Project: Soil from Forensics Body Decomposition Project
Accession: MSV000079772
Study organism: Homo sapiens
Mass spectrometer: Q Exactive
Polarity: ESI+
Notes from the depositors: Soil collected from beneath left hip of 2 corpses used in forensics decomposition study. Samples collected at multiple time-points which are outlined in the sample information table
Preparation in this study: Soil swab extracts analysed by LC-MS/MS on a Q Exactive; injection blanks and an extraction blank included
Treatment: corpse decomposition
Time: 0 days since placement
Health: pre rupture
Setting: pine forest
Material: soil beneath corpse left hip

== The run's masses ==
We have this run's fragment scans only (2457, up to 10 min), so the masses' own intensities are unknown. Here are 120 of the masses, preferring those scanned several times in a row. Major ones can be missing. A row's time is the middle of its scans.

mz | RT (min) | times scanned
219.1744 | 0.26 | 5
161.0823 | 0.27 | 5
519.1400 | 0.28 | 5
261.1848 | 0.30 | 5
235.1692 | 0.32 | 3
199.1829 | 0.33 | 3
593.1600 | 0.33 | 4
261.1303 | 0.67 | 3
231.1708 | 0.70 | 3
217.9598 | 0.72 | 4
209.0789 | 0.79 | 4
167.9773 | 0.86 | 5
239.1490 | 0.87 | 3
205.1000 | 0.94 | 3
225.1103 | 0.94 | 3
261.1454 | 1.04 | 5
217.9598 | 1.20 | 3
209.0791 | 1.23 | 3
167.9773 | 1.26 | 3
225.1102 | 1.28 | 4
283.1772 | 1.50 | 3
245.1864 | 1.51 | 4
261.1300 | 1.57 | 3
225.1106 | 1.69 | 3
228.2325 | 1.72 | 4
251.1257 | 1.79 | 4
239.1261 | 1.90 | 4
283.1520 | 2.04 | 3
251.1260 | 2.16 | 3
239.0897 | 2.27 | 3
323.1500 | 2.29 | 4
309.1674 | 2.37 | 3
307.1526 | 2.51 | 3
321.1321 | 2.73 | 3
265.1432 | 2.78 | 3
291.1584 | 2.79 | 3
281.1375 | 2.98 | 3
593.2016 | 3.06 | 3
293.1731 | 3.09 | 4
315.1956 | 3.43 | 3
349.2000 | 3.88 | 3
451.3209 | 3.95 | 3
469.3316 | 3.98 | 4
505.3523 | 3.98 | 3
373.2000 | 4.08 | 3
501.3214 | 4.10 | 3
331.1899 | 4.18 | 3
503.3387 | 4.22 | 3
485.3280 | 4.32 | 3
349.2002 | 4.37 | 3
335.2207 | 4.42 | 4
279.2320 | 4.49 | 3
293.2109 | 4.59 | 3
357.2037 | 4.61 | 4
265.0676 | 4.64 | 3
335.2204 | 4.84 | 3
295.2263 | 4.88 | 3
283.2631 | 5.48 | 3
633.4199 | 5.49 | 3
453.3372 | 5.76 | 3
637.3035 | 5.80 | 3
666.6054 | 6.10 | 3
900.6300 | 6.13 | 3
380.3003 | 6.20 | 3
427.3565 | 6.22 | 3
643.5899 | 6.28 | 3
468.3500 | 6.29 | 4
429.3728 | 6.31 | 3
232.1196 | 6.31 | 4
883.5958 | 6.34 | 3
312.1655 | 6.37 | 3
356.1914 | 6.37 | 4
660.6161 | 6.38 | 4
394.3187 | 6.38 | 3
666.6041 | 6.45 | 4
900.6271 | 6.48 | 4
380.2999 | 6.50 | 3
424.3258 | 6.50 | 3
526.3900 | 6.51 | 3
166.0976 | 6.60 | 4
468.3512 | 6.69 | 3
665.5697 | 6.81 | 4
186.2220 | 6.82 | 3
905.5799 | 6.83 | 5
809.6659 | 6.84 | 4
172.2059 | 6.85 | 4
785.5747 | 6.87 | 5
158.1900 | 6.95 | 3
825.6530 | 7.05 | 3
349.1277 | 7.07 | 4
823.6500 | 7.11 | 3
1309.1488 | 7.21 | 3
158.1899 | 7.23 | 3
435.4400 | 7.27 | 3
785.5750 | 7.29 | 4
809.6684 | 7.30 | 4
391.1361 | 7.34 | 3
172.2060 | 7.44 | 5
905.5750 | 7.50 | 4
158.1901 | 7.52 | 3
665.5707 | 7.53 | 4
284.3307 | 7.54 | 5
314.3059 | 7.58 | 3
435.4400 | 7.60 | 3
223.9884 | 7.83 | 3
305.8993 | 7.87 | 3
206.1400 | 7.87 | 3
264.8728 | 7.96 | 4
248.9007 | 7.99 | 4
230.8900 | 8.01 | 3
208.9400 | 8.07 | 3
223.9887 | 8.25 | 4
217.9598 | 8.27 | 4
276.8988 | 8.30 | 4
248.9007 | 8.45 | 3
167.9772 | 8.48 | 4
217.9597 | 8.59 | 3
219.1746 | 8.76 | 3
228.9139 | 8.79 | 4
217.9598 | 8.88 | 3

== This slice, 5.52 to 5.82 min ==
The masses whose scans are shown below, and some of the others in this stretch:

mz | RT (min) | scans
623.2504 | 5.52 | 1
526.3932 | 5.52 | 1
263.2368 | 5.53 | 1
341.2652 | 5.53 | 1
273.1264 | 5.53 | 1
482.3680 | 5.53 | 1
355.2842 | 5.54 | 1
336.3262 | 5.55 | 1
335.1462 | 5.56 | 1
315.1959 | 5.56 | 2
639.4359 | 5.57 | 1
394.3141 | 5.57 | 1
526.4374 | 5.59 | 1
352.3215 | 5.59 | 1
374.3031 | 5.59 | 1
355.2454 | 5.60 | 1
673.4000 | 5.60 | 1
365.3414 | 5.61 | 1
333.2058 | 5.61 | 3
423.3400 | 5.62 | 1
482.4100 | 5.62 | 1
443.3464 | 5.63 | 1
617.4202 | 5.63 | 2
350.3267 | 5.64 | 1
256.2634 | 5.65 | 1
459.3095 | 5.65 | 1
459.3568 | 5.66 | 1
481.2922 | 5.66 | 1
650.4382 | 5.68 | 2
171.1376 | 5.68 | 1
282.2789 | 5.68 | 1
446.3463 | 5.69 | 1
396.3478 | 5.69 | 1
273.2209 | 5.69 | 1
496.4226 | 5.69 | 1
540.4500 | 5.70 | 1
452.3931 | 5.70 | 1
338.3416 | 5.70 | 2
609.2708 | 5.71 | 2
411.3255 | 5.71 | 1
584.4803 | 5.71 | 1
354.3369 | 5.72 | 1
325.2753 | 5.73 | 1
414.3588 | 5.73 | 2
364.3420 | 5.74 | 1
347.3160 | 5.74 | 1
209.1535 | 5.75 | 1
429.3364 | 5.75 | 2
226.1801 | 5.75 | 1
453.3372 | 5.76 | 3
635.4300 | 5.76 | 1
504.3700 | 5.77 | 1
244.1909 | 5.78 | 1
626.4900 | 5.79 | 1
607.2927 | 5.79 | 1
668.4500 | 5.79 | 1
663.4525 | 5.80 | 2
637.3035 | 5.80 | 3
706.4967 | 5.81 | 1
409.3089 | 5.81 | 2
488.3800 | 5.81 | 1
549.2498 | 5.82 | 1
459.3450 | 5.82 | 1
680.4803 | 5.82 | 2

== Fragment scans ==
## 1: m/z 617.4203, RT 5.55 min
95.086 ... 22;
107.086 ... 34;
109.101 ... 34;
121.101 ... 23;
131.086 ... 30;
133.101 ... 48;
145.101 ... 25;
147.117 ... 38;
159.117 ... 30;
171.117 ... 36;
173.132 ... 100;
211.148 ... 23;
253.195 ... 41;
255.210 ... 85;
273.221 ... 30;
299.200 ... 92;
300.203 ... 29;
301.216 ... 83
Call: Best ion formula, uncertain: C40H57O5+. Another ion of the same compound would help confirm this.
Peak formulas, by exact mass:
- 95.086 C7H11+
- 107.086 C8H11+
- 109.101 C8H13+
- 131.086 C10H11+
- 145.101 C11H13+
- 147.117 C11H15+
- 159.117 C12H15+
- 171.117 C13H15+
- 173.132 C13H17+
- 211.148 C16H19+
- 253.195 C19H25+
- 255.210 C19H27+
- 273.221 C19H29O+
- 299.200 C20H27O2+
- 301.216 C20H29O2+

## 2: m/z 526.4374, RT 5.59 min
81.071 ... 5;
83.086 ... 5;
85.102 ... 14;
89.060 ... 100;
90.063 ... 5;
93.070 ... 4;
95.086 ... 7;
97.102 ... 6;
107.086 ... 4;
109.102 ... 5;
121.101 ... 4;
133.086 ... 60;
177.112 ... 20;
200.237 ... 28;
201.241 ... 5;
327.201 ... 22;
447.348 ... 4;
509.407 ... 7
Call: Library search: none. No confident formula. Fragments with one fitting formula: 109.102 C8H13+, 97.102 C7H13+, 95.086 C7H11+, 89.060 C4H9O2+, 85.102 C6H13+, 81.071 C6H9+.

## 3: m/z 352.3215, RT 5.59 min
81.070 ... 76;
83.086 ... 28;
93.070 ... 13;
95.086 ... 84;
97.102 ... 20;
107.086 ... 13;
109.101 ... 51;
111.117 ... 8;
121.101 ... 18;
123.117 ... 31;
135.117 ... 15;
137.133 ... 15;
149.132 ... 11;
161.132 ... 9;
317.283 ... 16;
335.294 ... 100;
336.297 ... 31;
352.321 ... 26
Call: Tentatively the lipid FA 22:3 (C22H38O2, [M+NH4]+).
Peak formulas, by exact mass:
- 81.070 C6H9+
- 83.086 C6H11+
- 93.070 C7H9+
- 95.086 C7H11+
- 97.102 C7H13+
- 107.086 C8H11+
- 109.101 C8H13+
- 111.117 C8H15+
- 123.117 C9H15+
- 135.117 C10H15+
- 137.133 C10H17+
- 149.132 C11H17+
- 161.132 C12H17+
- 317.283 C22H37O+ (H2O + NH3 lost)
- 335.294 C22H39O2+ (NH3 lost)
- 352.321 C22H42NO2+ (precursor)

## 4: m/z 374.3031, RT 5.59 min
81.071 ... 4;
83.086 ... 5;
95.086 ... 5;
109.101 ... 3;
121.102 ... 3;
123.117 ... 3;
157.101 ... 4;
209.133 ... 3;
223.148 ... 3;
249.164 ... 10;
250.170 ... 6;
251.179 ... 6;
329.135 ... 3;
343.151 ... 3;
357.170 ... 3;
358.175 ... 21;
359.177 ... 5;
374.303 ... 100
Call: Composition C22H41NNaO2+; not identified further. Another ion of the same compound would help confirm this.

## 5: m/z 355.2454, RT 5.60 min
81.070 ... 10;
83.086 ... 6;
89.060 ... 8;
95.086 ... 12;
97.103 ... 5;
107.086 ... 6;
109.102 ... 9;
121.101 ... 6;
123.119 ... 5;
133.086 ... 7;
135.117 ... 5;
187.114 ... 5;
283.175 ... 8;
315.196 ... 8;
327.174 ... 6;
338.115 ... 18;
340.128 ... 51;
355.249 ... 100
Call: Composition C18H36NaO5+; not identified further. Another ion of the same compound would help confirm this.

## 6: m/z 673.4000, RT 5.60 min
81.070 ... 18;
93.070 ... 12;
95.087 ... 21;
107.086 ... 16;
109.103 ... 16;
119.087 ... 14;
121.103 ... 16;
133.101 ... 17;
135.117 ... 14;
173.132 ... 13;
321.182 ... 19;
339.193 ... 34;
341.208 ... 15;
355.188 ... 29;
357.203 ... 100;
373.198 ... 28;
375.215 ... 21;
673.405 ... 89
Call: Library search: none. No confident formula. Fragments with one fitting formula: 173.132 C13H17+, 135.117 C10H15+, 107.086 C8H11+, 93.070 C7H9+, 81.070 C6H9+.

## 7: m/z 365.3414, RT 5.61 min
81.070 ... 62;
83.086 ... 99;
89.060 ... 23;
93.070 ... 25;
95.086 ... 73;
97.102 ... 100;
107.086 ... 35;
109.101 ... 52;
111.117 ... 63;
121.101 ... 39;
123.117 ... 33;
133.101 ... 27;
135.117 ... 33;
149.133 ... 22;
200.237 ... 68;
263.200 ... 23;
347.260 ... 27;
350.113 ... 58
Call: Likely formula C24H44O2 ([M+H]+, ion C24H45O2+). Class: Fatty Acyls.
Peak formulas, by exact mass:
- 81.070 C6H9+
- 83.086 C6H11+
- 93.070 C7H9+
- 95.086 C7H11+
- 97.102 C7H13+
- 107.086 C8H11+
- 109.101 C8H13+
- 111.117 C8H15+
- 123.117 C9H15+
- 135.117 C10H15+
- 149.133 C11H17+

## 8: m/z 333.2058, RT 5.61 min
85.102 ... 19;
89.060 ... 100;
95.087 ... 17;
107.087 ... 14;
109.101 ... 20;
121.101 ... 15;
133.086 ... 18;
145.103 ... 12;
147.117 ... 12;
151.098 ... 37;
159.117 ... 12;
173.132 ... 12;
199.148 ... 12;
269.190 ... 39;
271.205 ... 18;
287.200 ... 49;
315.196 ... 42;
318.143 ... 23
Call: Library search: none. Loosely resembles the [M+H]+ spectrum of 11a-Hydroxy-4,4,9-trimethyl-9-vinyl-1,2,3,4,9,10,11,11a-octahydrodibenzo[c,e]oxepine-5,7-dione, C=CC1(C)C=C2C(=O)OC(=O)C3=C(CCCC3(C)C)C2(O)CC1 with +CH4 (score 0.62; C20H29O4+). No confident formula. Mass differences fit H2O to 315.196, CH2O2 to 287.200, CH2O2 + H2O to 269.190. Fragments with one fitting formula: 173.132 C13H17+, 159.117 C12H15+, 147.117 C11H15+, 109.101 C8H13+, 89.060 C4H9O2+, 85.102 C6H13+.

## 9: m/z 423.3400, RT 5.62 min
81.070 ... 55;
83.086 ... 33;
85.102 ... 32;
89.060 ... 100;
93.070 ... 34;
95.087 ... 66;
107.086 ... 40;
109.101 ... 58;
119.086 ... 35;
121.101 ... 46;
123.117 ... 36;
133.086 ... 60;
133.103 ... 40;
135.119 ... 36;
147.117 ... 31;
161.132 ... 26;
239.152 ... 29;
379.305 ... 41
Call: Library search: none. No confident formula. Fragments with one fitting formula: 161.132 C12H17+, 147.117 C11H15+, 123.117 C9H15+, 119.086 C9H11+, 109.101 C8H13+, 107.086 C8H11+, 93.070 C7H9+, 89.060 C4H9O2+, 85.102 C6H13+, 83.086 C6H11+, 81.070 C6H9+.

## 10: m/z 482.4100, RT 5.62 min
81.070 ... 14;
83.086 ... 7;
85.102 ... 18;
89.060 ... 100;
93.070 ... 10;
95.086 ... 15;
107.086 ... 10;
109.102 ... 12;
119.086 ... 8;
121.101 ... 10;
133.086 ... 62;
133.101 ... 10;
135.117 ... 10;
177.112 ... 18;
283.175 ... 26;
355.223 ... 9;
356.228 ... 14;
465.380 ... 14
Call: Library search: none. No confident formula. Fragments with one fitting formula: 135.117 C10H15+, 119.086 C9H11+, 109.102 C8H13+, 107.086 C8H11+, 95.086 C7H11+, 93.070 C7H9+, 89.060 C4H9O2+, 85.102 C6H13+, 83.086 C6H11+, 81.070 C6H9+.

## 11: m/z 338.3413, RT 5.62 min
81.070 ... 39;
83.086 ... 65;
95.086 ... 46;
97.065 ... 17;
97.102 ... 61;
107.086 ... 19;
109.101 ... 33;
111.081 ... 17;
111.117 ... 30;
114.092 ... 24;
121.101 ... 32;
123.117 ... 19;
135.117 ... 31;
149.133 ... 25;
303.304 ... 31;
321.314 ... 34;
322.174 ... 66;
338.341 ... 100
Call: Likely the lipid FA 22:1 amide (C22H43NO, [M+H]+).
Peak formulas, by exact mass:
- 81.070 C6H9+
- 83.086 C6H11+
- 95.086 C7H11+
- 97.065 C6H9O+
- 97.102 C7H13+
- 107.086 C8H11+
- 109.101 C8H13+
- 111.081 C7H11O+
- 111.117 C8H15+
- 114.092 C6H12NO+
- 123.117 C9H15+
- 135.117 C10H15+
- 149.133 C11H17+
- 303.304 C22H39+ (H2O + NH3 lost)
- 321.314 C22H41O+ (NH3 lost)
- 338.341 C22H44NO+ (precursor)

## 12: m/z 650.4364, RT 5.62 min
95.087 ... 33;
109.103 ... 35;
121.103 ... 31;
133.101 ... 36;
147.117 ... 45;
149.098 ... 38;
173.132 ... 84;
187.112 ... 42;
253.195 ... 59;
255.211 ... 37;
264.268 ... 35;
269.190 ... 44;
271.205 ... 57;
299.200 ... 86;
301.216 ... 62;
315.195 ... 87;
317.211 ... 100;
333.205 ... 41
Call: Best ion formula, uncertain: C40H60NO6+.
Peak formulas, by exact mass:
- 147.117 C11H15+
- 173.132 C13H17+
- 187.112 C13H15O+
- 253.195 C19H25+
- 255.211 C19H27+
- 264.268 C18H34N+
- 269.190 C19H25O+
- 271.205 C19H27O+
- 299.200 C20H27O2+
- 301.216 C20H29O2+
- 315.195 C20H27O3+
- 317.211 C20H29O3+
- 333.205 C20H29O4+

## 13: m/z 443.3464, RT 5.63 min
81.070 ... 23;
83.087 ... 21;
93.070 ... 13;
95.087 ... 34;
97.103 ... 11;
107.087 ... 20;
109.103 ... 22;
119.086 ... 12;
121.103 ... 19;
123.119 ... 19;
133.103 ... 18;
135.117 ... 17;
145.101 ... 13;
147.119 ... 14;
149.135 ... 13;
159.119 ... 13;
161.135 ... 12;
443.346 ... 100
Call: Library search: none. No confident formula. Fragments with one fitting formula: 145.101 C11H13+, 135.117 C10H15+, 119.086 C9H11+, 93.070 C7H9+, 81.070 C6H9+.

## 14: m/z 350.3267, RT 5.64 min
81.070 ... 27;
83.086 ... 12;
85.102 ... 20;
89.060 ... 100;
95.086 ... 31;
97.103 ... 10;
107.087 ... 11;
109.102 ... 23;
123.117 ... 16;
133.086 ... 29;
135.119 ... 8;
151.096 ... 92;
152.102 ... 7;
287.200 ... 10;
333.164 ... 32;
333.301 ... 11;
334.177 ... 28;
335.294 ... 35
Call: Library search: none. No confident formula. Mass differences fit NH3 to 333.301. Fragments with one fitting formula: 123.117 C9H15+, 109.102 C8H13+, 95.086 C7H11+, 89.060 C4H9O2+, 85.102 C6H13+, 83.086 C6H11+, 81.070 C6H9+.

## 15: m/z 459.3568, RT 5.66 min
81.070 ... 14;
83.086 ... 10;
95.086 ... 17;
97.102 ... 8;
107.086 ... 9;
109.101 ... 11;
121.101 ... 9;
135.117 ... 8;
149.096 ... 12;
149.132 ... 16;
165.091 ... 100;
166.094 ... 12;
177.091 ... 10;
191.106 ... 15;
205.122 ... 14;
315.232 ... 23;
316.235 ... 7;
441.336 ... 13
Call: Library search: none. Formula candidates: C28H47N2O3+ 0.23. Fragments with one fitting formula: 149.132 C11H17+, 135.117 C10H15+, 109.101 C8H13+, 107.086 C8H11+, 97.102 C7H13+, 95.086 C7H11+, 83.086 C6H11+, 81.070 C6H9+.

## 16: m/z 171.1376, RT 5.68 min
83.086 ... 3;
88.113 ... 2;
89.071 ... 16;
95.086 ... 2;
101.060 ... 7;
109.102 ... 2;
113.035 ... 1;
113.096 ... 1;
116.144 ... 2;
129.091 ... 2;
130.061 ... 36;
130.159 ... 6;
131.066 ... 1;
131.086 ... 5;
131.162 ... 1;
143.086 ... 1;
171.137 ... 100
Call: Best ion formula, uncertain: C10H19O2+.

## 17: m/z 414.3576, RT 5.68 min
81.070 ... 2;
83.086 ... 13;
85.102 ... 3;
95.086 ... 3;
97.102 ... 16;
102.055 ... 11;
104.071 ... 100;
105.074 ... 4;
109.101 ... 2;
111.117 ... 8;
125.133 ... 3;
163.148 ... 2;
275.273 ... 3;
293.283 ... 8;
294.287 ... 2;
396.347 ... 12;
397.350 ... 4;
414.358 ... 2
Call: Composition C24H48NO4+; not identified further.
Peak formulas, by exact mass:
- 83.086 C6H11+
- 97.102 C7H13+
- 102.055 C4H8NO2+
- 104.071 C4H10NO2+
- 111.117 C8H15+
- 293.283 C20H37O+
- 396.347 C24H46NO3+ (H2O lost)
- 414.358 C24H48NO4+ (precursor)

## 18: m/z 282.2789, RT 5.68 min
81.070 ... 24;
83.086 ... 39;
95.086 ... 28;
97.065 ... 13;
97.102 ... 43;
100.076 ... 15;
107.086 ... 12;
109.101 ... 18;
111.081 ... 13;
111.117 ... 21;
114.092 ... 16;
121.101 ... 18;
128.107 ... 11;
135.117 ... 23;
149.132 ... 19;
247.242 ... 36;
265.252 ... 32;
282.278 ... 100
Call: C18H35NO, seen as [M+H]+: FA 18:1 amide.
Peak formulas, by exact mass:
- 81.070 C6H9+
- 83.086 C6H11+
- 95.086 C7H11+
- 97.065 C6H9O+
- 97.102 C7H13+
- 100.076 C5H10NO+
- 107.086 C8H11+
- 109.101 C8H13+
- 111.081 C7H11O+
- 111.117 C8H15+
- 114.092 C6H12NO+
- 128.107 C7H14NO+
- 135.117 C10H15+
- 149.132 C11H17+
- 247.242 C18H31+ (H2O + NH3 lost)
- 265.252 C18H33O+ (NH3 lost)
- 282.278 C18H36NO+ (precursor)

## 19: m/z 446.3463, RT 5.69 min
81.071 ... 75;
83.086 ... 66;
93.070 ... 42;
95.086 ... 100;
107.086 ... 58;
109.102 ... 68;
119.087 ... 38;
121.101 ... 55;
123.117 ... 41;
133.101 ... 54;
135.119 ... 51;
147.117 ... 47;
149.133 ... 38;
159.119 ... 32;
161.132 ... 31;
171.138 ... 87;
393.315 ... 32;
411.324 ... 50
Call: Best ion formula, uncertain: C24H48NO6+.
Peak formulas, by exact mass:
- 83.086 C6H11+
- 93.070 C7H9+
- 95.086 C7H11+
- 107.086 C8H11+
- 109.102 C8H13+
- 123.117 C9H15+
- 147.117 C11H15+
- 149.133 C11H17+
- 161.132 C12H17+
- 171.138 C10H19O2+

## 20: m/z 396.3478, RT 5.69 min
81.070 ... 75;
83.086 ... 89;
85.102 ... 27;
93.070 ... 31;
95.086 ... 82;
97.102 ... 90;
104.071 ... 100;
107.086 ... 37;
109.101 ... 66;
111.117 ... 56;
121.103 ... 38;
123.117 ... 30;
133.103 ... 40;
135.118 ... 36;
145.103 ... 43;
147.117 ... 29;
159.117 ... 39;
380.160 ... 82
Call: Composition C24H46NO3+; not identified further.
Peak formulas, by exact mass:
- 81.070 C6H9+
- 83.086 C6H11+
- 85.102 C6H13+
- 93.070 C7H9+
- 95.086 C7H11+
- 97.102 C7H13+
- 107.086 C8H11+
- 109.101 C8H13+
- 111.117 C8H15+
- 123.117 C9H15+
- 147.117 C11H15+
- 159.117 C12H15+

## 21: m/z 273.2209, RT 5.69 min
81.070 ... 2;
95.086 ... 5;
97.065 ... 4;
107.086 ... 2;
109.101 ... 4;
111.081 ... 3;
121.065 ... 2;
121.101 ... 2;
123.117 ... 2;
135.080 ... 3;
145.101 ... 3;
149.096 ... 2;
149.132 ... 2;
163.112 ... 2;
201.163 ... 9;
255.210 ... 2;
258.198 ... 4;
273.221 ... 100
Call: Likely formula C19H28O ([M+H]+, ion C19H29O+).
Peak formulas, by exact mass:
- 81.070 C6H9+
- 95.086 C7H11+
- 97.065 C6H9O+
- 107.086 C8H11+
- 109.101 C8H13+
- 111.081 C7H11O+
- 121.065 C8H9O+
- 123.117 C9H15+
- 135.080 C9H11O+
- 145.101 C11H13+
- 149.096 C10H13O+
- 149.132 C11H17+
- 163.112 C11H15O+
- 201.163 C15H21+ (C4H8O lost)
- 255.210 C19H27+ (H2O lost)
- 258.198 C18H26O+•
- 273.221 C19H29O+ (precursor)

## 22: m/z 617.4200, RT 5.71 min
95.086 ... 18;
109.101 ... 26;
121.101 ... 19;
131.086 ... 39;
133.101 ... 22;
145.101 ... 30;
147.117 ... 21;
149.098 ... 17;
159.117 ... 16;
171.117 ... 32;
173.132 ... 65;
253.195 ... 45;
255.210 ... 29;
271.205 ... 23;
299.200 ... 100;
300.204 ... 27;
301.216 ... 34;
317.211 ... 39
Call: Best ion formula, uncertain: C40H57O5+. Another ion of the same compound would help confirm this.
Peak formulas, by exact mass:
- 95.086 C7H11+
- 109.101 C8H13+
- 131.086 C10H11+
- 145.101 C11H13+
- 147.117 C11H15+
- 159.117 C12H15+
- 171.117 C13H15+
- 173.132 C13H17+
- 253.195 C19H25+
- 255.210 C19H27+
- 271.205 C19H27O+
- 299.200 C20H27O2+
- 301.216 C20H29O2+
- 317.211 C20H29O3+

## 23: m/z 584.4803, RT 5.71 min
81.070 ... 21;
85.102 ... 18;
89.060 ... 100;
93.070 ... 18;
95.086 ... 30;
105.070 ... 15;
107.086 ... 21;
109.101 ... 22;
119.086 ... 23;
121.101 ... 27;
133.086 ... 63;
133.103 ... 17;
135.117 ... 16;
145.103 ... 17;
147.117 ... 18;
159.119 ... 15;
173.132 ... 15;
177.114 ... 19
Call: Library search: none. No confident formula. Fragments with one fitting formula: 173.132 C13H17+, 147.117 C11H15+, 135.117 C10H15+, 119.086 C9H11+, 109.101 C8H13+, 107.086 C8H11+, 105.070 C8H9+, 95.086 C7H11+, 93.070 C7H9+, 89.060 C4H9O2+, 85.102 C6H13+, 81.070 C6H9+.

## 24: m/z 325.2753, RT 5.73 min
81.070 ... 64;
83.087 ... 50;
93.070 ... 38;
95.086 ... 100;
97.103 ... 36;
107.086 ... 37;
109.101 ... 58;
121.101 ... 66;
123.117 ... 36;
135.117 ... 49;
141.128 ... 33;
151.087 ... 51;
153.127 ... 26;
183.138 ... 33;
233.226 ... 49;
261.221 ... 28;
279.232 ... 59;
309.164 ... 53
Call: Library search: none. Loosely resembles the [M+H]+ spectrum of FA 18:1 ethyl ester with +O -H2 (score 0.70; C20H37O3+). Formula candidates: C20H37O3+ 0.20. Mass differences fit C2H6O to 279.232. Fragments with one fitting formula: 135.117 C10H15+, 123.117 C9H15+, 109.101 C8H13+, 107.086 C8H11+, 95.086 C7H11+, 93.070 C7H9+, 81.070 C6H9+.

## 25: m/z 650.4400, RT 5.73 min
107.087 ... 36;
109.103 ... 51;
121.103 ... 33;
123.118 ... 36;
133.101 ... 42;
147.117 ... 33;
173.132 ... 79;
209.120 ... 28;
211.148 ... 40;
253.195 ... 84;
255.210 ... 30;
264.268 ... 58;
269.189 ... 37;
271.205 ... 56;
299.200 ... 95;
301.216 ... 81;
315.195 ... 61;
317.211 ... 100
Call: Best ion formula, uncertain: C40H60NO6+.
Peak formulas, by exact mass:
- 147.117 C11H15+
- 173.132 C13H17+
- 209.120 C15H15N+•
- 211.148 C16H19+
- 253.195 C19H25+
- 255.210 C19H27+
- 264.268 C18H34N+
- 269.189 C19H25O+
- 271.205 C19H27O+
- 299.200 C20H27O2+
- 301.216 C20H29O2+
- 315.195 C20H27O3+
- 317.211 C20H29O3+

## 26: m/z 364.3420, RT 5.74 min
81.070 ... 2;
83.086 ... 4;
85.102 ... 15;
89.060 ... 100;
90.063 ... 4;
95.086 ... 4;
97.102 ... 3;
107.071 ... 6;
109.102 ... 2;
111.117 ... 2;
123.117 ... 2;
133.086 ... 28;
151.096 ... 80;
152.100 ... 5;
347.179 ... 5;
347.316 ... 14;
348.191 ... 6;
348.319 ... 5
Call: [M+NH4]+ of C20H42O4; a weak lead is 2-[2-(2-tetradecoxyethoxy)ethoxy]ethanol, CCCCCCCCCCCCCCOCCOCCOCCO or something close to it.
Peak formulas, by exact mass:
- 85.102 C6H13+
- 107.071 C4H11O3+
- 151.096 C6H15O4+
- 347.316 C20H43O4+ (NH3 lost)

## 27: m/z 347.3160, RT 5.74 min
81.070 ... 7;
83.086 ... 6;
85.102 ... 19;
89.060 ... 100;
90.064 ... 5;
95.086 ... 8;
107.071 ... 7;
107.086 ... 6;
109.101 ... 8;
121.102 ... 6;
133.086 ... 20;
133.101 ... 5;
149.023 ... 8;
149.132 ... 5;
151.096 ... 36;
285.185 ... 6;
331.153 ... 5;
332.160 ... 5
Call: Comes out with scan 26, and the two masses fit one molecule, C20H42O4, as [M+NH4]+ there and [M+H]+ here. [M+H]+ of C20H42O4; a weak lead is 2-[2-(2-tetradecoxyethoxy)ethoxy]ethanol, CCCCCCCCCCCCCCOCCOCCOCCO or something close to it.
Peak formulas, by exact mass:
- 81.070 C6H9+
- 83.086 C6H11+
- 85.102 C6H13+
- 95.086 C7H11+
- 107.071 C4H11O3+
- 107.086 C8H11+
- 109.101 C8H13+
- 149.132 C11H17+
- 151.096 C6H15O4+

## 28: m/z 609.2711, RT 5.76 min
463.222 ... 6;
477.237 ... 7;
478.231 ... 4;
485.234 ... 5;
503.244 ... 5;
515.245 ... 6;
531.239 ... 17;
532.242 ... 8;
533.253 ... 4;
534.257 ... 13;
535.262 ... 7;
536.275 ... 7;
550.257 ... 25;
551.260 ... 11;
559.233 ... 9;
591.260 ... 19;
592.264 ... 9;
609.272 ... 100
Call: Best ion formula, uncertain: C35H37N4O6+.
Peak formulas, by exact mass:
- 463.222 C27H31N2O5+
- 477.237 C28H33N2O5+
- 531.239 C33H31N4O3+ (C2H6O3 lost)
- 535.262 C34H35N2O4+ (CH2N2O2 lost)
- 536.275 C33H36N4O3+•
- 559.233 C34H31N4O4+
- 591.260 C35H35N4O5+ (H2O lost)
- 609.272 C35H37N4O6+ (precursor)

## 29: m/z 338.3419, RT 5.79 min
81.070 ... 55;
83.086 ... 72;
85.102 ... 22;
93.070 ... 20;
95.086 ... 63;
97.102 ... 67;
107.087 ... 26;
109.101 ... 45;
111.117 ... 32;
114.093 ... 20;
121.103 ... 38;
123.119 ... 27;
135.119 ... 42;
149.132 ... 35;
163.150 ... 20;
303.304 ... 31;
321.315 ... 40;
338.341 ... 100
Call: Likely formula C22H43NO ([M+H]+, ion C22H44NO+).
Peak formulas, by exact mass:
- 81.070 C6H9+
- 83.086 C6H11+
- 85.102 C6H13+
- 93.070 C7H9+
- 95.086 C7H11+
- 97.102 C7H13+
- 109.101 C8H13+
- 111.117 C8H15+
- 149.132 C11H17+
- 303.304 C22H39+ (H2O + NH3 lost)
- 321.315 C22H41O+ (NH3 lost)
- 338.341 C22H44NO+ (precursor)

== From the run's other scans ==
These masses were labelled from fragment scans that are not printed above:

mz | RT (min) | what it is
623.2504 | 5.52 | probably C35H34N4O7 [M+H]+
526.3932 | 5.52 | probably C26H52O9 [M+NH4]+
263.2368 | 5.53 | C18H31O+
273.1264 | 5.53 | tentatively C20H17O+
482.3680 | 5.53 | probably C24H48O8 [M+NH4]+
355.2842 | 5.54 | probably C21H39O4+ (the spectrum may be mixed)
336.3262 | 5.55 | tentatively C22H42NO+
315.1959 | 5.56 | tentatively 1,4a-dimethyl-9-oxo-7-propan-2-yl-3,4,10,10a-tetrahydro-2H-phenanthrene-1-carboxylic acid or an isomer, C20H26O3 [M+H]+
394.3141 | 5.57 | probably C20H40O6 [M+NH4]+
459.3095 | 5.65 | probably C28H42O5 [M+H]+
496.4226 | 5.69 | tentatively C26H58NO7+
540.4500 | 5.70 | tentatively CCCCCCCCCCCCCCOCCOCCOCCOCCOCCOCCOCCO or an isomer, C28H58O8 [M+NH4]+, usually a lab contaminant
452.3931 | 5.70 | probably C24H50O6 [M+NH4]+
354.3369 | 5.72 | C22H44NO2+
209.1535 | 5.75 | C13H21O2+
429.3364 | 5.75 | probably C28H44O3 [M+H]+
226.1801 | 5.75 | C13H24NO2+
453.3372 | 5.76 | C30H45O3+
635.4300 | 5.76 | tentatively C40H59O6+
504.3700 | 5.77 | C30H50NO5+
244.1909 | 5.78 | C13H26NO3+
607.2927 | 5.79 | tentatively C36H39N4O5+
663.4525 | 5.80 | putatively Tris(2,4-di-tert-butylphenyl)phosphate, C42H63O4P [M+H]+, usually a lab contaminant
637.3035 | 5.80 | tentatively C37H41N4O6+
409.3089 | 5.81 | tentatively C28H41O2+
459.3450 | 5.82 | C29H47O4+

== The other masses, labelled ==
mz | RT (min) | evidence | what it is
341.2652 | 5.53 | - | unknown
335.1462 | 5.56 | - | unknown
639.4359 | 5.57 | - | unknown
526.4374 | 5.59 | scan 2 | unknown
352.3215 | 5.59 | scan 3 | tentatively FA 22:3, C22H38O2 [M+NH4]+
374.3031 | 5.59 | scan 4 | probably C22H41NNaO2+
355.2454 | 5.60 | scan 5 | probably C18H36NaO5+
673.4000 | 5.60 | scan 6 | unknown
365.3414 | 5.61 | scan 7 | probably C24H44O2 [M+H]+
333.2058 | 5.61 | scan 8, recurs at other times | unknown (perhaps background, or a peak's tail)
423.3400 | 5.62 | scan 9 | unknown
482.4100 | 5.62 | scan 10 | unknown
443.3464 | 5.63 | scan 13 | unknown
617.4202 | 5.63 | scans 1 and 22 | tentatively C40H57O5+
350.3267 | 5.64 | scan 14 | unknown
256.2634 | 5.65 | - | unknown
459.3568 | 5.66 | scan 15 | unknown
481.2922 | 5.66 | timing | probably [M+Na]+ of the molecule that gives 459.3095 (C28H42O5)
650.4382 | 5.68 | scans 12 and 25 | tentatively C40H60NO6+
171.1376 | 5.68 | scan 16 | tentatively C10H19O2+
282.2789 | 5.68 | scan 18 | putatively FA 18:1 amide, C18H35NO [M+H]+, usually a lab contaminant
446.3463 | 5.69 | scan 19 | tentatively C24H48NO6+
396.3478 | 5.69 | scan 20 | C24H46NO3+
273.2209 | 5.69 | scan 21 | probably C19H28O [M+H]+
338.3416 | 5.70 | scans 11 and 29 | likely FA 22:1 amide, C22H43NO [M+H]+, usually a lab contaminant
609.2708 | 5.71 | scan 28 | tentatively C35H37N4O6+
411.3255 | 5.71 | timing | probably [M+H-H2O]+ of the molecule that gives 429.3364 (C28H44O3)
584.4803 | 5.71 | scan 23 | unknown
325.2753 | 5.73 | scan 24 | unknown
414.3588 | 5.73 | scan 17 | C24H48NO4+
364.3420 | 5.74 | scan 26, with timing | probably [M+NH4]+ of the molecule that gives 347.3160 (tentatively 2-[2-(2-tetradecoxyethoxy)ethoxy]ethanol or an isomer), usually a lab contaminant
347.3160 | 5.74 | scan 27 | tentatively 2-[2-(2-tetradecoxyethoxy)ethoxy]ethanol or an isomer, C20H42O4 [M+H]+, usually a lab contaminant
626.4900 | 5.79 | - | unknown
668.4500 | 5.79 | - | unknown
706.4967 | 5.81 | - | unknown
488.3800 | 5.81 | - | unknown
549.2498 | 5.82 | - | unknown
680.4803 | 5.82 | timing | probably [M+NH4]+ of the molecule that gives 663.4525 (putatively Tris(2,4-di-tert-butylphenyl)phosphate), usually a lab contaminant

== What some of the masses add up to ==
- At 5.65 min, 2 masses probably come from one molecule, C28H42O5: 459.3095 [M+H]+ and 481.2922 [M+Na]+.
- At 5.74 min, 2 masses probably come from one molecule, tentatively 2-[2-(2-tetradecoxyethoxy)ethoxy]ethanol or an isomer (C20H42O4), usually a lab contaminant: 347.3160 [M+H]+ and 364.3420 [M+NH4]+.
- At 5.75 min, 2 masses probably come from one molecule, C28H44O3: 429.3364 [M+H]+ and 411.3255 [M+H-H2O]+.
- At 5.80 min, 2 masses probably come from one molecule, putatively Tris(2,4-di-tert-butylphenyl)phosphate (C42H63O4P), usually a lab contaminant: 663.4525 [M+H]+ and 680.4803 [M+NH4]+.